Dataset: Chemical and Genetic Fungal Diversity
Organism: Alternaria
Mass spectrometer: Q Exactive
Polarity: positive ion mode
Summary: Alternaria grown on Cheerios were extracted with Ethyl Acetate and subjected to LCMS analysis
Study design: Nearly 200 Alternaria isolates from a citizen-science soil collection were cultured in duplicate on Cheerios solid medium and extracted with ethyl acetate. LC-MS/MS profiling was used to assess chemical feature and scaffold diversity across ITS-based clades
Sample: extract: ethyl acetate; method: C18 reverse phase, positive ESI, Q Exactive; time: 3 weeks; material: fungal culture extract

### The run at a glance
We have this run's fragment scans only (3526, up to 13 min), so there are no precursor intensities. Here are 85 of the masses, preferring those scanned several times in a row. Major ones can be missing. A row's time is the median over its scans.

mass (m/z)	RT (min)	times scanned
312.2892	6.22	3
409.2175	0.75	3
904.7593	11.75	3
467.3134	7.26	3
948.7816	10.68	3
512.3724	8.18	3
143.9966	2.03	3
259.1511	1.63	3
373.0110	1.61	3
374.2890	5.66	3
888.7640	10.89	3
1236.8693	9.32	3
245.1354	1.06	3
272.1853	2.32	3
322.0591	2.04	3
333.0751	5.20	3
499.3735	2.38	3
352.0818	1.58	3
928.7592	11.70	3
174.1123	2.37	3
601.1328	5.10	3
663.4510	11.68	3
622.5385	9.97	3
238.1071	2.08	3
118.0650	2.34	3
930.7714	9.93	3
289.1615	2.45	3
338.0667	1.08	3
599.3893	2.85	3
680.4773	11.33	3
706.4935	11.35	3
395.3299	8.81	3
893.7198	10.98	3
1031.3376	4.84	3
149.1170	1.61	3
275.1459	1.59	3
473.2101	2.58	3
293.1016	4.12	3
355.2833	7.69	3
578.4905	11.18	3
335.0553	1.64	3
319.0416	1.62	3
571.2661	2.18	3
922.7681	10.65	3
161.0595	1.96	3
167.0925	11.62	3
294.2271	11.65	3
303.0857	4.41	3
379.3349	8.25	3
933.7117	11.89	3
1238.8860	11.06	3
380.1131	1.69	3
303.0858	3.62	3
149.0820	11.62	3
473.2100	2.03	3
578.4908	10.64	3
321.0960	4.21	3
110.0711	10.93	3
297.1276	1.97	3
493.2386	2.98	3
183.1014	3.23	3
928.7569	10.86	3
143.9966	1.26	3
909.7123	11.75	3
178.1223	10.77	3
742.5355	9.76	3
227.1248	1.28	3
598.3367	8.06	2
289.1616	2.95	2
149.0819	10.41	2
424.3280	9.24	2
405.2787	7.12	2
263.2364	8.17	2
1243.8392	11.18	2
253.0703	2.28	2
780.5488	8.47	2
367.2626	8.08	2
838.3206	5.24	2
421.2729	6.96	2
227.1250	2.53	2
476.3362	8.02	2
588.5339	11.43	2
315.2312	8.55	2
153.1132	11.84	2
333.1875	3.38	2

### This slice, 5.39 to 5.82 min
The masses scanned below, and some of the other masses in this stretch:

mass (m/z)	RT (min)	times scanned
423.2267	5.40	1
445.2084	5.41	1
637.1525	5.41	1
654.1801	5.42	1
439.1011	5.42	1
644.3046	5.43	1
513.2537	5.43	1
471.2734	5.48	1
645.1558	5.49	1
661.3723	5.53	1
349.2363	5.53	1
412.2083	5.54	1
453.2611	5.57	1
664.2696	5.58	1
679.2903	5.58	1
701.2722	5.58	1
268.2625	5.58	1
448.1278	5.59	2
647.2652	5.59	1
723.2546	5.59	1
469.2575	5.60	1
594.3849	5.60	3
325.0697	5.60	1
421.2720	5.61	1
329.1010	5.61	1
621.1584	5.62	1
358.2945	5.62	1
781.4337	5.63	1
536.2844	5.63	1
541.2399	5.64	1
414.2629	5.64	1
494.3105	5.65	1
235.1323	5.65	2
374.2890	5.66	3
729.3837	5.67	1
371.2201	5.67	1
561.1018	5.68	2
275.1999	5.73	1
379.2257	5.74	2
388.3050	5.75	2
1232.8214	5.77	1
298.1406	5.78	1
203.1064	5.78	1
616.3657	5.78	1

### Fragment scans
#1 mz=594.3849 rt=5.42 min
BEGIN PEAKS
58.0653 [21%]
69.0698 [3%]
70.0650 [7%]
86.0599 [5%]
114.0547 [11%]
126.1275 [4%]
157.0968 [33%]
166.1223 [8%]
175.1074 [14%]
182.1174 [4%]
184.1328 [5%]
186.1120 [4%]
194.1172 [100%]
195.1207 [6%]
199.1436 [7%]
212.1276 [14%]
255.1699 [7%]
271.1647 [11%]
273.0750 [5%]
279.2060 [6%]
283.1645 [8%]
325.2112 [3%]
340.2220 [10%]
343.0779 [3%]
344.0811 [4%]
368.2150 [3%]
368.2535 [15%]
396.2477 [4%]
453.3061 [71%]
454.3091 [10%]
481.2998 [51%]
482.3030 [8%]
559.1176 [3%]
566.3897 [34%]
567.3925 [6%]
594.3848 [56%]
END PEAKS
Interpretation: Ion C30H52N5O7+, likely [M+H]+ of C30H51N5O7; structure open. Likely class: Peptidomimetics.
Ranked candidates for C30H51N5O7 [M+H]+:
- Destruxin B, CCC(C)C1N=C(O)C2CCCN2C(=O)C(CC(C)C)OC(=O)CCN=C(O)C(C)N(C)C(=O)C(C(C)C)N(C)C1=O 11%
- Bursaphelocide-B, CCC(C)C1N=C(O)C2CCCN2C(=O)C(C(C)CC)OC(=O)CCN=C(O)C(C)N(C)C(=O)C(C(C)C)N(C)C1=O 4%
- something else 85%
Assigned peaks:
- m/z 58.0653 C3H8N+
- m/z 70.0650 C4H8N+
- m/z 86.0599 C4H8NO+
- m/z 114.0547 C5H8NO2+
- m/z 126.1275 C8H16N+
- m/z 157.0968 C7H13N2O2+
- m/z 166.1223 C10H16NO+
- m/z 175.1074 C7H15N2O3+
- m/z 184.1328 C10H18NO2+
- m/z 194.1172 C11H16NO2+
- m/z 199.1436 C10H19N2O2+
- m/z 212.1276 C11H18NO3+
- m/z 255.1699 C13H23N2O3+
- m/z 271.1647 C13H23N2O4+
- m/z 273.0750 C15H13O5+
- m/z 279.2060 C16H27N2O2+
- m/z 283.1645 C14H23N2O4+
- m/z 340.2220 C17H30N3O4+
- m/z 368.2535 C19H34N3O4+
- m/z 453.3061 C23H41N4O5+
- m/z 481.2998 C24H41N4O6+
- m/z 566.3897 C29H52N5O6+ (CO lost)
- m/z 594.3848 precursor

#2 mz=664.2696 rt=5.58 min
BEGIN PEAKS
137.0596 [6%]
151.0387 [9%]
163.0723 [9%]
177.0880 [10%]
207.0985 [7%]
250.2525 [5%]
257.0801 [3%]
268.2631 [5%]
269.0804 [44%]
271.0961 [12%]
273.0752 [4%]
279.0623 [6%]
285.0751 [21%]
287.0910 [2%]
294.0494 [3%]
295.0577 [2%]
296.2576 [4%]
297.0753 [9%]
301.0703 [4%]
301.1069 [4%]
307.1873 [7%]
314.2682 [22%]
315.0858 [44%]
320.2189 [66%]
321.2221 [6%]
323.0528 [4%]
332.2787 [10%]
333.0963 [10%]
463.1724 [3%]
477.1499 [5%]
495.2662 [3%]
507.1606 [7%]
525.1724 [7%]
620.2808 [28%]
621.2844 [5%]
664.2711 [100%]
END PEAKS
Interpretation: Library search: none. Tentative formulas, best first: C27H48NNaO14P+ 0.09. Neutral losses: CO2 to 620.2808.

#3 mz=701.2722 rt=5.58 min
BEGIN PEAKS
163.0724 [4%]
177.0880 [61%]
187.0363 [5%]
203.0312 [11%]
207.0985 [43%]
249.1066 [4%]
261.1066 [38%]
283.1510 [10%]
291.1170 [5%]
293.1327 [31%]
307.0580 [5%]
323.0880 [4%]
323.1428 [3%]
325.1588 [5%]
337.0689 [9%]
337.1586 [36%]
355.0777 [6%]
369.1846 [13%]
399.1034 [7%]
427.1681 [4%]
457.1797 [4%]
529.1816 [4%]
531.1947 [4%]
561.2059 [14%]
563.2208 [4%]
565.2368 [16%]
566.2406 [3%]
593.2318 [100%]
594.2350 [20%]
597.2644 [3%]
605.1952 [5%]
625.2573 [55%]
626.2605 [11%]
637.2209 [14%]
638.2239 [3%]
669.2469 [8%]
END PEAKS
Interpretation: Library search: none. Tentative formulas, best first: C42H36F3N4O3+ 0.38.

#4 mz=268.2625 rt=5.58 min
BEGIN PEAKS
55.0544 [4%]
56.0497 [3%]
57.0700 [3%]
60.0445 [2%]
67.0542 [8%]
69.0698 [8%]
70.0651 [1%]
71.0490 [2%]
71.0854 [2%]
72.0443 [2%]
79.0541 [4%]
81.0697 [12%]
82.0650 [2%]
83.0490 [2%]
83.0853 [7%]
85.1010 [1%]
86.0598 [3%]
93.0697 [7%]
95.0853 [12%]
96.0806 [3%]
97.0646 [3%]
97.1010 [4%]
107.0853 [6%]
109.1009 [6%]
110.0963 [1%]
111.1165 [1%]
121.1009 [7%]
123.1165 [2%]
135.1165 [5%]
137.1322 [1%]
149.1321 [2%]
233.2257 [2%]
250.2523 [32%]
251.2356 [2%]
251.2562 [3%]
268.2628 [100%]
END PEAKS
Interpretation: Composition C17H34NO+; not identified further.
Assigned peaks:
- m/z 55.0544 C4H7+
- m/z 56.0497 C3H6N+
- m/z 57.0700 C4H9+
- m/z 60.0445 C2H6NO+
- m/z 67.0542 C5H7+
- m/z 69.0698 C5H9+
- m/z 71.0490 C4H7O+
- m/z 71.0854 C5H11+
- m/z 72.0443 C3H6NO+
- m/z 79.0541 C6H7+
- m/z 81.0697 C6H9+
- m/z 82.0650 C5H8N+
- m/z 83.0490 C5H7O+
- m/z 83.0853 C6H11+
- m/z 85.1010 C6H13+
- m/z 86.0598 C4H8NO+
- m/z 93.0697 C7H9+
- m/z 95.0853 C7H11+
- m/z 96.0806 C6H10N+
- m/z 97.0646 C6H9O+
- m/z 97.1010 C7H13+
- m/z 107.0853 C8H11+
- m/z 109.1009 C8H13+
- m/z 121.1009 C9H13+
- m/z 123.1165 C9H15+
- m/z 135.1165 C10H15+
- m/z 233.2257 C17H29+ (H2O + NH3 lost)
- m/z 250.2523 C17H32N+ (H2O lost)
- m/z 251.2356 C17H31O+ (NH3 lost)
- m/z 268.2628 precursor

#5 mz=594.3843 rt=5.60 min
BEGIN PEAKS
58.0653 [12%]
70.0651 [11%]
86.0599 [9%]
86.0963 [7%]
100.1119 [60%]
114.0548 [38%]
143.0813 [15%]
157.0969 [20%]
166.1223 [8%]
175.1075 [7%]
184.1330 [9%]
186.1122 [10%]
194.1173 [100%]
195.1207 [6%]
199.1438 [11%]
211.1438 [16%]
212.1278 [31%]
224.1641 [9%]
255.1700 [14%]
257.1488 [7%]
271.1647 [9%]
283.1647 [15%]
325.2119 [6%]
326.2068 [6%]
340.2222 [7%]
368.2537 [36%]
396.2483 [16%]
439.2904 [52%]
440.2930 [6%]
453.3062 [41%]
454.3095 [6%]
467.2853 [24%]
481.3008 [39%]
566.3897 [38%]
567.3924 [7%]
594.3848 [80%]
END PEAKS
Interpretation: Ion C30H52N5O7+, likely [M+H]+ of C30H51N5O7; structure open. Likely class: Peptidomimetics.
Ranked candidates for C30H51N5O7 [M+H]+:
- Destruxin B, CCC(C)C1N=C(O)C2CCCN2C(=O)C(CC(C)C)OC(=O)CCN=C(O)C(C)N(C)C(=O)C(C(C)C)N(C)C1=O 10%
- Bursaphelocide-B, CCC(C)C1N=C(O)C2CCCN2C(=O)C(C(C)CC)OC(=O)CCN=C(O)C(C)N(C)C(=O)C(C(C)C)N(C)C1=O 5%
- something else 85%
Assigned peaks:
- m/z 58.0653 C3H8N+
- m/z 70.0651 C4H8N+
- m/z 86.0599 C4H8NO+
- m/z 86.0963 C5H12N+
- m/z 100.1119 C6H14N+
- m/z 114.0548 C5H8NO2+
- m/z 143.0813 C6H11N2O2+
- m/z 157.0969 C7H13N2O2+
- m/z 166.1223 C10H16NO+
- m/z 175.1075 C7H15N2O3+
- m/z 184.1330 C10H18NO2+
- m/z 186.1122 C9H16NO3+
- m/z 194.1173 C11H16NO2+
- m/z 199.1438 C10H19N2O2+
- m/z 211.1438 C11H19N2O2+
- m/z 212.1278 C11H18NO3+
- m/z 224.1641 C13H22NO2+
- m/z 255.1700 C13H23N2O3+
- m/z 257.1488 C12H21N2O4+
- m/z 271.1647 C13H23N2O4+
- m/z 283.1647 C14H23N2O4+
- m/z 325.2119 C17H29N2O4+
- m/z 326.2068 C16H28N3O4+
- m/z 340.2222 C17H30N3O4+
- m/z 368.2537 C19H34N3O4+
- m/z 396.2483 C20H34N3O5+
- m/z 439.2904 C22H39N4O5+
- m/z 453.3062 C23H41N4O5+
- m/z 467.2853 C23H39N4O6+
- m/z 481.3008 C24H41N4O6+
- m/z 566.3897 C29H52N5O6+ (CO lost)
- m/z 594.3848 precursor

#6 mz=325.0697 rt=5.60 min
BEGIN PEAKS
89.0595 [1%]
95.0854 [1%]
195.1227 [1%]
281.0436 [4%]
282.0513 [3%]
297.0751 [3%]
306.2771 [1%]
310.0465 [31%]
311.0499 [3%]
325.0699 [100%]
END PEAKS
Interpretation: [M+H]+ of C18H12O6, probably Sterigmatocystin, COc1cc2c(c3oc4cccc(O)c4c(=O)c13)C1C=COC1O2. Likely class: Benzopyrans.
Ranked candidates for C18H12O6 [M+H]+:
- Sterigmatocystin, COc1cc2c(c3oc4cccc(O)c4c(=O)c13)C1C=COC1O2 79%
- something else 21%
Assigned peaks:
- m/z 281.0436 C16H9O5+ (C2H4O lost)
- m/z 297.0751 C17H13O5+ (CO lost)
- m/z 310.0465 C17H10O6+•
- m/z 325.0699 precursor

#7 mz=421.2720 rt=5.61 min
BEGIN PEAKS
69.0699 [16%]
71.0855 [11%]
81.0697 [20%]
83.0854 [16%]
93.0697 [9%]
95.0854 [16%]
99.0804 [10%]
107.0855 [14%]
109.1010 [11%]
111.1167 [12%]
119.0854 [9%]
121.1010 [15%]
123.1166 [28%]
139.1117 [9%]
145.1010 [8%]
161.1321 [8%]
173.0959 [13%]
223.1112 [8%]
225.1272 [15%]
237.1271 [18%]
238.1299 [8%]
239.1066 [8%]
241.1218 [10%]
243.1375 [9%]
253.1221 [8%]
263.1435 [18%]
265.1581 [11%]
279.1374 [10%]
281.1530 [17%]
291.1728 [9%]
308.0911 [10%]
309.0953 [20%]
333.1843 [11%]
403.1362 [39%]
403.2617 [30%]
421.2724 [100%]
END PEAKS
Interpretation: Tentative composition C28H37O3+. Another ion of the same compound would help confirm this.
Assigned peaks:
- m/z 69.0699 C5H9+
- m/z 71.0855 C5H11+
- m/z 81.0697 C6H9+
- m/z 83.0854 C6H11+
- m/z 93.0697 C7H9+
- m/z 95.0854 C7H11+
- m/z 99.0804 C6H11O+
- m/z 107.0855 C8H11+
- m/z 109.1010 C8H13+
- m/z 111.1167 C8H15+
- m/z 119.0854 C9H11+
- m/z 121.1010 C9H13+
- m/z 123.1166 C9H15+
- m/z 139.1117 C9H15O+
- m/z 145.1010 C11H13+
- m/z 161.1321 C12H17+
- m/z 173.0959 C12H13O+
- m/z 223.1112 C16H15O+
- m/z 225.1272 C16H17O+
- m/z 237.1271 C17H17O+
- m/z 239.1066 C16H15O2+
- m/z 241.1218 C16H17O2+
- m/z 243.1375 C16H19O2+
- m/z 253.1221 C17H17O2+
- m/z 263.1435 C19H19O+
- m/z 265.1581 C19H21O+
- m/z 279.1374 C19H19O2+
- m/z 281.1530 C19H21O2+
- m/z 291.1728 C21H23O+
- m/z 333.1843 C23H25O2+ (C5H12O lost)
- m/z 403.2617 C28H35O2+ (H2O lost)
- m/z 421.2724 precursor

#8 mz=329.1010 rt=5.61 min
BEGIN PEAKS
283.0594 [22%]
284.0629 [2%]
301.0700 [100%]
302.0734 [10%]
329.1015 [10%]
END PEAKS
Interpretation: Ion C18H17O6+, likely [M+H]+ of C18H16O6; structure open.
Ranked candidates for C18H16O6 [M+H]+:
- CCOC(=O)c1ccc(-c2coc3cc(O)c(CC)cc3c2=O)o1 12%
- CCOC(=O)c1ccc(-c2c(C)oc3cc(OC)ccc3c2=O)o1 5%
- something else 83%
Assigned peaks:
- m/z 283.0594 C16H11O5+ (C2H6O lost)
- m/z 301.0700 C16H13O6+ (C2H4 lost)
- m/z 329.1015 precursor

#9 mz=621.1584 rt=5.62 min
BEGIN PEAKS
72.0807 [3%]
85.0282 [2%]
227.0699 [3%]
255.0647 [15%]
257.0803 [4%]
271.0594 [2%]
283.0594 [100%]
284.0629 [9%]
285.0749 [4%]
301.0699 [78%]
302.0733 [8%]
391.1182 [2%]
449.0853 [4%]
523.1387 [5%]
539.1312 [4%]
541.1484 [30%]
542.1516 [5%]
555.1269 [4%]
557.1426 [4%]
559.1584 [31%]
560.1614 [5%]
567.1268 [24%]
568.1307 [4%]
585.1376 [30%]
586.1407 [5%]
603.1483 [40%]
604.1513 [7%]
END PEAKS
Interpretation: Ion C32H29O13+, likely [M+H]+ of C32H28O13; structure open.
Assigned peaks:
- m/z 255.0647 C15H11O4+
- m/z 257.0803 C15H13O4+
- m/z 283.0594 C16H11O5+
- m/z 301.0699 C16H13O6+
- m/z 523.1387 C31H23O8+
- m/z 541.1484 C31H25O9+ (CH4O4 lost)
- m/z 555.1269 C31H23O10+
- m/z 557.1426 C31H25O10+ (CH2O2 + H2O lost)
- m/z 559.1584 C31H27O10+ (CH2O3 lost)
- m/z 567.1268 C32H23O10+ (3 H2O lost)
- m/z 585.1376 C32H25O11+ (2 H2O lost)
- m/z 603.1483 C32H27O12+ (H2O lost)

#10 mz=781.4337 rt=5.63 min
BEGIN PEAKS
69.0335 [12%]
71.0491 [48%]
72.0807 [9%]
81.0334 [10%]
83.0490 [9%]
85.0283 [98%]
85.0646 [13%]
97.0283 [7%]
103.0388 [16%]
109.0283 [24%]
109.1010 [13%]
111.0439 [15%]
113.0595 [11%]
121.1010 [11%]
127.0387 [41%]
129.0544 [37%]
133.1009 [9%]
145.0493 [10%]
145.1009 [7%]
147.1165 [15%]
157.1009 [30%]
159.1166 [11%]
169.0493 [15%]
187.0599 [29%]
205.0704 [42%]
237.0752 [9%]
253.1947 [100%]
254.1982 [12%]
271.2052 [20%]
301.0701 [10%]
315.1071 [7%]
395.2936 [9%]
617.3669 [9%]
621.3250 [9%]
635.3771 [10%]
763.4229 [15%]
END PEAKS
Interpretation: Ion C41H65O14+, likely [M+H]+ of C41H64O14; structure open. Likely class: Steroids and steroid derivatives.
Assigned peaks:
- m/z 69.0335 C4H5O+
- m/z 71.0491 C4H7O+
- m/z 81.0334 C5H5O+
- m/z 83.0490 C5H7O+
- m/z 85.0283 C4H5O2+
- m/z 85.0646 C5H9O+
- m/z 97.0283 C5H5O2+
- m/z 103.0388 C4H7O3+
- m/z 109.0283 C6H5O2+
- m/z 109.1010 C8H13+
- m/z 111.0439 C6H7O2+
- m/z 113.0595 C6H9O2+
- m/z 121.1010 C9H13+
- m/z 127.0387 C6H7O3+
- m/z 129.0544 C6H9O3+
- m/z 133.1009 C10H13+
- m/z 145.0493 C6H9O4+
- m/z 145.1009 C11H13+
- m/z 147.1165 C11H15+
- m/z 157.1009 C12H13+
- m/z 159.1166 C12H15+
- m/z 169.0493 C8H9O4+
- m/z 187.0599 C8H11O5+
- m/z 205.0704 C8H13O6+
- m/z 237.0752 C12H13O5+
- m/z 253.1947 C19H25+
- m/z 271.2052 C19H27O+
- m/z 301.0701 C16H13O6+
- m/z 315.1071 C14H19O8+
- m/z 395.2936 C27H39O2+
- m/z 617.3669 C35H53O9+
- m/z 621.3250 C33H49O11+
- m/z 635.3771 C35H55O10+
- m/z 763.4229 C41H63O13+ (H2O lost)

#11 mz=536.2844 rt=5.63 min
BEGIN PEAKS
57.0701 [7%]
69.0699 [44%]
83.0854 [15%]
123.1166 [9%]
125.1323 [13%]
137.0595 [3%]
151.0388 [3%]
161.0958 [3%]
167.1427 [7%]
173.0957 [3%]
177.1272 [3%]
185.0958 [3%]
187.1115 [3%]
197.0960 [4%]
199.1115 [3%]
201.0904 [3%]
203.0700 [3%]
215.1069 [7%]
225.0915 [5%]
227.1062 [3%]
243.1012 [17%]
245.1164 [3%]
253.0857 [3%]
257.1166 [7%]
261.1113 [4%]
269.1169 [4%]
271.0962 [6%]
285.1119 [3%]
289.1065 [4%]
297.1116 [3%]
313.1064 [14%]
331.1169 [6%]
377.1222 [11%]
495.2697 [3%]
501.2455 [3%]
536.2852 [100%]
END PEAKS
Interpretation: Tentative composition C28H42NO9+. A better scan would help confirm this.
Assigned peaks:
- m/z 57.0701 C4H9+
- m/z 69.0699 C5H9+
- m/z 83.0854 C6H11+
- m/z 123.1166 C9H15+
- m/z 125.1323 C9H17+
- m/z 137.0595 C8H9O2+
- m/z 151.0388 C8H7O3+
- m/z 161.0958 C11H13O+
- m/z 167.1427 C11H19O+
- m/z 173.0957 C12H13O+
- m/z 177.1272 C12H17O+
- m/z 185.0958 C13H13O+
- m/z 187.1115 C13H15O+
- m/z 197.0960 C14H13O+
- m/z 199.1115 C14H15O+
- m/z 201.0904 C13H13O2+
- m/z 203.0700 C12H11O3+
- m/z 215.1069 C14H15O2+
- m/z 225.0915 C15H13O2+
- m/z 227.1062 C15H15O2+
- m/z 243.1012 C15H15O3+
- m/z 245.1164 C15H17O3+
- m/z 253.0857 C16H13O3+
- m/z 257.1166 C16H17O3+
- m/z 261.1113 C15H17O4+
- m/z 269.1169 C17H17O3+
- m/z 271.0962 C16H15O4+
- m/z 285.1119 C17H17O4+
- m/z 289.1065 C16H17O5+
- m/z 331.1169 C18H19O6+
- m/z 377.1222 C19H21O8+
- m/z 501.2455 C28H37O8+ (H2O + NH3 lost)
- m/z 536.2852 precursor

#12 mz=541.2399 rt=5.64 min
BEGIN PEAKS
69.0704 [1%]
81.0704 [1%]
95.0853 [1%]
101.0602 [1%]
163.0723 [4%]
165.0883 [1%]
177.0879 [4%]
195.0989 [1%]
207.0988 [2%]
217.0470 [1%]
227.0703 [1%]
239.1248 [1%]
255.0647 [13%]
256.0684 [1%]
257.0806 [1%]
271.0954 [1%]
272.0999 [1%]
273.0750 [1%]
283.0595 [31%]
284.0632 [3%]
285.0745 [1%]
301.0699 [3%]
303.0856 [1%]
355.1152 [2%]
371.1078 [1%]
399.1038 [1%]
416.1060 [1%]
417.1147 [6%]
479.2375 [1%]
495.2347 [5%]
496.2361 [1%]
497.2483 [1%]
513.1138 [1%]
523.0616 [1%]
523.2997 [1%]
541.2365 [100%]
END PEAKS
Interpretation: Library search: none. Formula: undetermined. Neutral losses: CH2O2 to 495.2347.

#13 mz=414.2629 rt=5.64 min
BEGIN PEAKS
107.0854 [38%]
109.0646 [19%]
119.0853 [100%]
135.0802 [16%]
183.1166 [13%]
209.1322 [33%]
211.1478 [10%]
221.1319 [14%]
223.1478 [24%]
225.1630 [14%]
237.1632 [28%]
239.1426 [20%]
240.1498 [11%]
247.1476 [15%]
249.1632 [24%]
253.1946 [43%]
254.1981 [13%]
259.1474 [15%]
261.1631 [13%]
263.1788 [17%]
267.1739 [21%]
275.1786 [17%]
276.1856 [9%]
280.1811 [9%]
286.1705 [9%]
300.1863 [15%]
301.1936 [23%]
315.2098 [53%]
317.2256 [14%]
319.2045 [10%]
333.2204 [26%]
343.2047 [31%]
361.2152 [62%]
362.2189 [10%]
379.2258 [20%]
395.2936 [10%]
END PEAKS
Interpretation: Ion C25H36NO4+, likely [M+NH4]+ of C25H32O4; structure open.
Assigned peaks:
- m/z 107.0854 C8H11+
- m/z 109.0646 C7H9O+
- m/z 119.0853 C9H11+
- m/z 135.0802 C9H11O+
- m/z 183.1166 C14H15+
- m/z 209.1322 C16H17+
- m/z 211.1478 C16H19+
- m/z 221.1319 C17H17+
- m/z 223.1478 C17H19+
- m/z 225.1630 C17H21+
- m/z 237.1632 C18H21+
- m/z 239.1426 C17H19O+
- m/z 240.1498 C17H20O+•
- m/z 249.1632 C19H21+
- m/z 253.1946 C19H25+
- m/z 263.1788 C20H23+
- m/z 267.1739 C19H23O+
- m/z 300.1863 C23H24+•
- m/z 301.1936 C23H25+
- m/z 315.2098 C24H27+
- m/z 317.2256 C24H29+
- m/z 319.2045 C23H27O+
- m/z 333.2204 C24H29O+
- m/z 343.2047 C25H27O+
- m/z 361.2152 C25H29O2+ (2 H2O + NH3 lost)
- m/z 379.2258 C25H31O3+ (H2O + NH3 lost)

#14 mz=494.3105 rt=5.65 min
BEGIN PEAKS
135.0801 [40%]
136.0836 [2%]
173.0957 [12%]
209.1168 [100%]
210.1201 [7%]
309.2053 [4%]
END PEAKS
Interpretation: [M+NH4]+ of C27H40O7, probably CCCCOCCOCC(O)COc1ccc(C(C)(C)c2ccc(OCC(O)CO)cc2)cc1. Likely class: Benzene and substituted derivatives.
Ranked candidates for C27H40O7 [M+NH4]+:
- CCCCOCCOCC(O)COc1ccc(C(C)(C)c2ccc(OCC(O)CO)cc2)cc1 78%
- something else 22%
Assigned peaks:
- m/z 135.0801 C9H11O+
- m/z 173.0957 C12H13O+
- m/z 209.1168 C12H17O3+ from *C(C)(C)c1ccc(OCC(O)CO)cc1

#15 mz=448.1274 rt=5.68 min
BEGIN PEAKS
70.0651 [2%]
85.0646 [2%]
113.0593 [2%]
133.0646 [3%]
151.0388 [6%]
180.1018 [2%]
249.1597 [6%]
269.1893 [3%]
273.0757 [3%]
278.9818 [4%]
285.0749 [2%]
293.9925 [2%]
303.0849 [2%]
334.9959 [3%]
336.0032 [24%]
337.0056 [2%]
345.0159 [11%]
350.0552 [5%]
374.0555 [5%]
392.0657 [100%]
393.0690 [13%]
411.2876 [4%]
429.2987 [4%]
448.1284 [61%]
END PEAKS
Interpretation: Reads as metal adduct ion.

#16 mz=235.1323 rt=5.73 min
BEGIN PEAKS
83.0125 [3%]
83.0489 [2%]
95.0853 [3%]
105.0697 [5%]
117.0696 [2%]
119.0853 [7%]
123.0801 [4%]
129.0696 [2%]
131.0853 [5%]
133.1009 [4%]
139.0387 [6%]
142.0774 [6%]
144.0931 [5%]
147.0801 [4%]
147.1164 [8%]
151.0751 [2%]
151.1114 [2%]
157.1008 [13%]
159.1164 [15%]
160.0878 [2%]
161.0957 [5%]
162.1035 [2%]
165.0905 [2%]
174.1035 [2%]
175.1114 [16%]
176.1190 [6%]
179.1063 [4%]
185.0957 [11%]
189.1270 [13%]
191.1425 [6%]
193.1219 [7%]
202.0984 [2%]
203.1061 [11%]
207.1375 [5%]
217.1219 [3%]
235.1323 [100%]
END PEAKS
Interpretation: Composition C14H19O3+; not identified further. Likely class: Pyrans.
Assigned peaks:
- m/z 83.0125 C4H3O2+
- m/z 83.0489 C5H7O+
- m/z 95.0853 C7H11+
- m/z 105.0697 C8H9+
- m/z 117.0696 C9H9+
- m/z 119.0853 C9H11+
- m/z 123.0801 C8H11O+
- m/z 129.0696 C10H9+
- m/z 131.0853 C10H11+
- m/z 133.1009 C10H13+
- m/z 139.0387 C7H7O3+ (C7H12 lost)
- m/z 142.0774 C11H10+•
- m/z 144.0931 C11H12+•
- m/z 147.0801 C10H11O+ (C4H8O2 lost)
- m/z 147.1164 C11H15+ (C3H4O3 lost)
- m/z 151.0751 C9H11O2+ (C5H8O lost)
- m/z 151.1114 C10H15O+ (C4H4O2 lost)
- m/z 157.1008 C12H13+ (C2H6O3 lost)
- m/z 159.1164 C12H15+ (C2H4O3 lost)
- m/z 160.0878 C11H12O+•
- m/z 161.0957 C11H13O+ (C3H6O2 lost)
- m/z 162.1035 C11H14O+•
- m/z 165.0905 C10H13O2+ (C4H6O lost)
- m/z 174.1035 C12H14O+•
- m/z 175.1114 C12H15O+ (C2H4O2 lost)
- m/z 176.1190 C12H16O+•
- m/z 179.1063 C11H15O2+ (C3H4O lost)
- m/z 185.0957 C13H13O+
- m/z 189.1270 C13H17O+ (CH2O2 lost)
- m/z 191.1425 C13H19O+ (CO2 lost)
- m/z 193.1219 C12H17O2+ (C2H2O lost)
- m/z 202.0984 C13H14O2+•
- m/z 203.1061 C13H15O2+ (CH4O lost)
- m/z 207.1375 C13H19O2+ (CO lost)
- m/z 217.1219 C14H17O2+ (H2O lost)
- m/z 235.1323 precursor

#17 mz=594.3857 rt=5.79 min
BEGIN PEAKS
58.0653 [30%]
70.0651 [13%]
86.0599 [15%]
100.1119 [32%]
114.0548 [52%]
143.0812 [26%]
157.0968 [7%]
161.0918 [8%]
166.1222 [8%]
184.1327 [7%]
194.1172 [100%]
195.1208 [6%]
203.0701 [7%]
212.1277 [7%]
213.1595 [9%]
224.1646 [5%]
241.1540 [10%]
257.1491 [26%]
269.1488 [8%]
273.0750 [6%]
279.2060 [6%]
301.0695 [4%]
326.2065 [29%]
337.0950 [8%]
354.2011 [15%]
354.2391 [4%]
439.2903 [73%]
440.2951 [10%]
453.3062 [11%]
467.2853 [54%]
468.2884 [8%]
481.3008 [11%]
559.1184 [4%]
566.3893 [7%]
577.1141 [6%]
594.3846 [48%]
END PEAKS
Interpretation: Ion C30H52N5O7+, likely [M+H]+ of C30H51N5O7; structure open.
Assigned peaks:
- m/z 58.0653 C3H8N+
- m/z 70.0651 C4H8N+
- m/z 86.0599 C4H8NO+
- m/z 100.1119 C6H14N+
- m/z 114.0548 C5H8NO2+
- m/z 143.0812 C6H11N2O2+
- m/z 157.0968 C7H13N2O2+
- m/z 161.0918 C6H13N2O3+
- m/z 166.1222 C10H16NO+
- m/z 184.1327 C10H18NO2+
- m/z 194.1172 C11H16NO2+
- m/z 203.0701 C12H11O3+
- m/z 212.1277 C11H18NO3+
- m/z 213.1595 C11H21N2O2+
- m/z 224.1646 C13H22NO2+
- m/z 241.1540 C12H21N2O3+
- m/z 257.1491 C12H21N2O4+
- m/z 269.1488 C13H21N2O4+
- m/z 273.0750 C15H13O5+
- m/z 279.2060 C16H27N2O2+
- m/z 326.2065 C16H28N3O4+
- m/z 354.2011 C17H28N3O5+
- m/z 354.2391 C18H32N3O4+
- m/z 439.2903 C22H39N4O5+
- m/z 453.3062 C23H41N4O5+
- m/z 467.2853 C23H39N4O6+
- m/z 481.3008 C24H41N4O6+
- m/z 566.3893 C29H52N5O6+ (CO lost)
- m/z 594.3846 precursor

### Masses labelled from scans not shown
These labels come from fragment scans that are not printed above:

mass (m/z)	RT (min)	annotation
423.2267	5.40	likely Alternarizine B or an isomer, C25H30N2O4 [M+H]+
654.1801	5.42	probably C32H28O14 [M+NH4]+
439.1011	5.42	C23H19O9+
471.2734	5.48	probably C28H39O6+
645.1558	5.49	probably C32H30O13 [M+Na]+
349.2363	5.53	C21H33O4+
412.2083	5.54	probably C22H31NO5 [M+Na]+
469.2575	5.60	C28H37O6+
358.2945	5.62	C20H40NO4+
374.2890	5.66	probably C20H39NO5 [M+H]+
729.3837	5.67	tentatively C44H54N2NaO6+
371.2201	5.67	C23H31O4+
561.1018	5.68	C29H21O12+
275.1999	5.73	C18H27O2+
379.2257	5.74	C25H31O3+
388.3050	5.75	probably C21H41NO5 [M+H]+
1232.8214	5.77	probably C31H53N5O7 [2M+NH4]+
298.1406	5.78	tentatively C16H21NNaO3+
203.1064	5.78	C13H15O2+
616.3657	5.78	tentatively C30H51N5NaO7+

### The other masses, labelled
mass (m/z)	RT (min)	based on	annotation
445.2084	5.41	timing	probably [M+Na]+ of the molecule that gives 423.2267 (likely Alternarizine B or an isomer)
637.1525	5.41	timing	probably [M+H]+ of the molecule that gives 654.1801 (C32H28O14)
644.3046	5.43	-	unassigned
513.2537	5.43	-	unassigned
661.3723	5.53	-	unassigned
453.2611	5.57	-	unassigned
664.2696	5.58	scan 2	unassigned
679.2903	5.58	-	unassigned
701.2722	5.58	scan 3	unassigned
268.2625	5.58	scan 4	C17H34NO+
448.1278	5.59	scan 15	probably a metal adduct ion
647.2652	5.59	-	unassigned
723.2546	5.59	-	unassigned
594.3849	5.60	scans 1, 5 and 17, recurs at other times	probably C30H51N5O7 [M+H]+ (perhaps background, or a peak's tail)
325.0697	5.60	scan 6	likely Sterigmatocystin, C18H12O6 [M+H]+
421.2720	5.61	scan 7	tentatively C28H37O3+
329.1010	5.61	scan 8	probably C18H16O6 [M+H]+
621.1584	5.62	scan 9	probably C32H28O13 [M+H]+
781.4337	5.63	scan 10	probably C41H64O14 [M+H]+
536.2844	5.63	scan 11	tentatively C28H42NO9+
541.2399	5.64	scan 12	unassigned
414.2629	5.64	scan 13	probably C25H32O4 [M+NH4]+
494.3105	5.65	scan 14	likely CCCCOCCOCC(O)COc1ccc(C(C)(C)c2ccc(OCC(O)CO)cc2)cc1, C27H40O7 [M+NH4]+, usually a lab contaminant
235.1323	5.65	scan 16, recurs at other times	C14H19O3+ (perhaps background, or a peak's tail)

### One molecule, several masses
- At 5.40 min, 2 masses probably come from one molecule, likely Alternarizine B or an isomer (C25H30N2O4): 423.2267 [M+H]+ and 445.2084 [M+Na]+.
- At 5.42 min, 2 masses probably come from one molecule, C32H28O14: 654.1801 [M+NH4]+ and 637.1525 [M+H]+.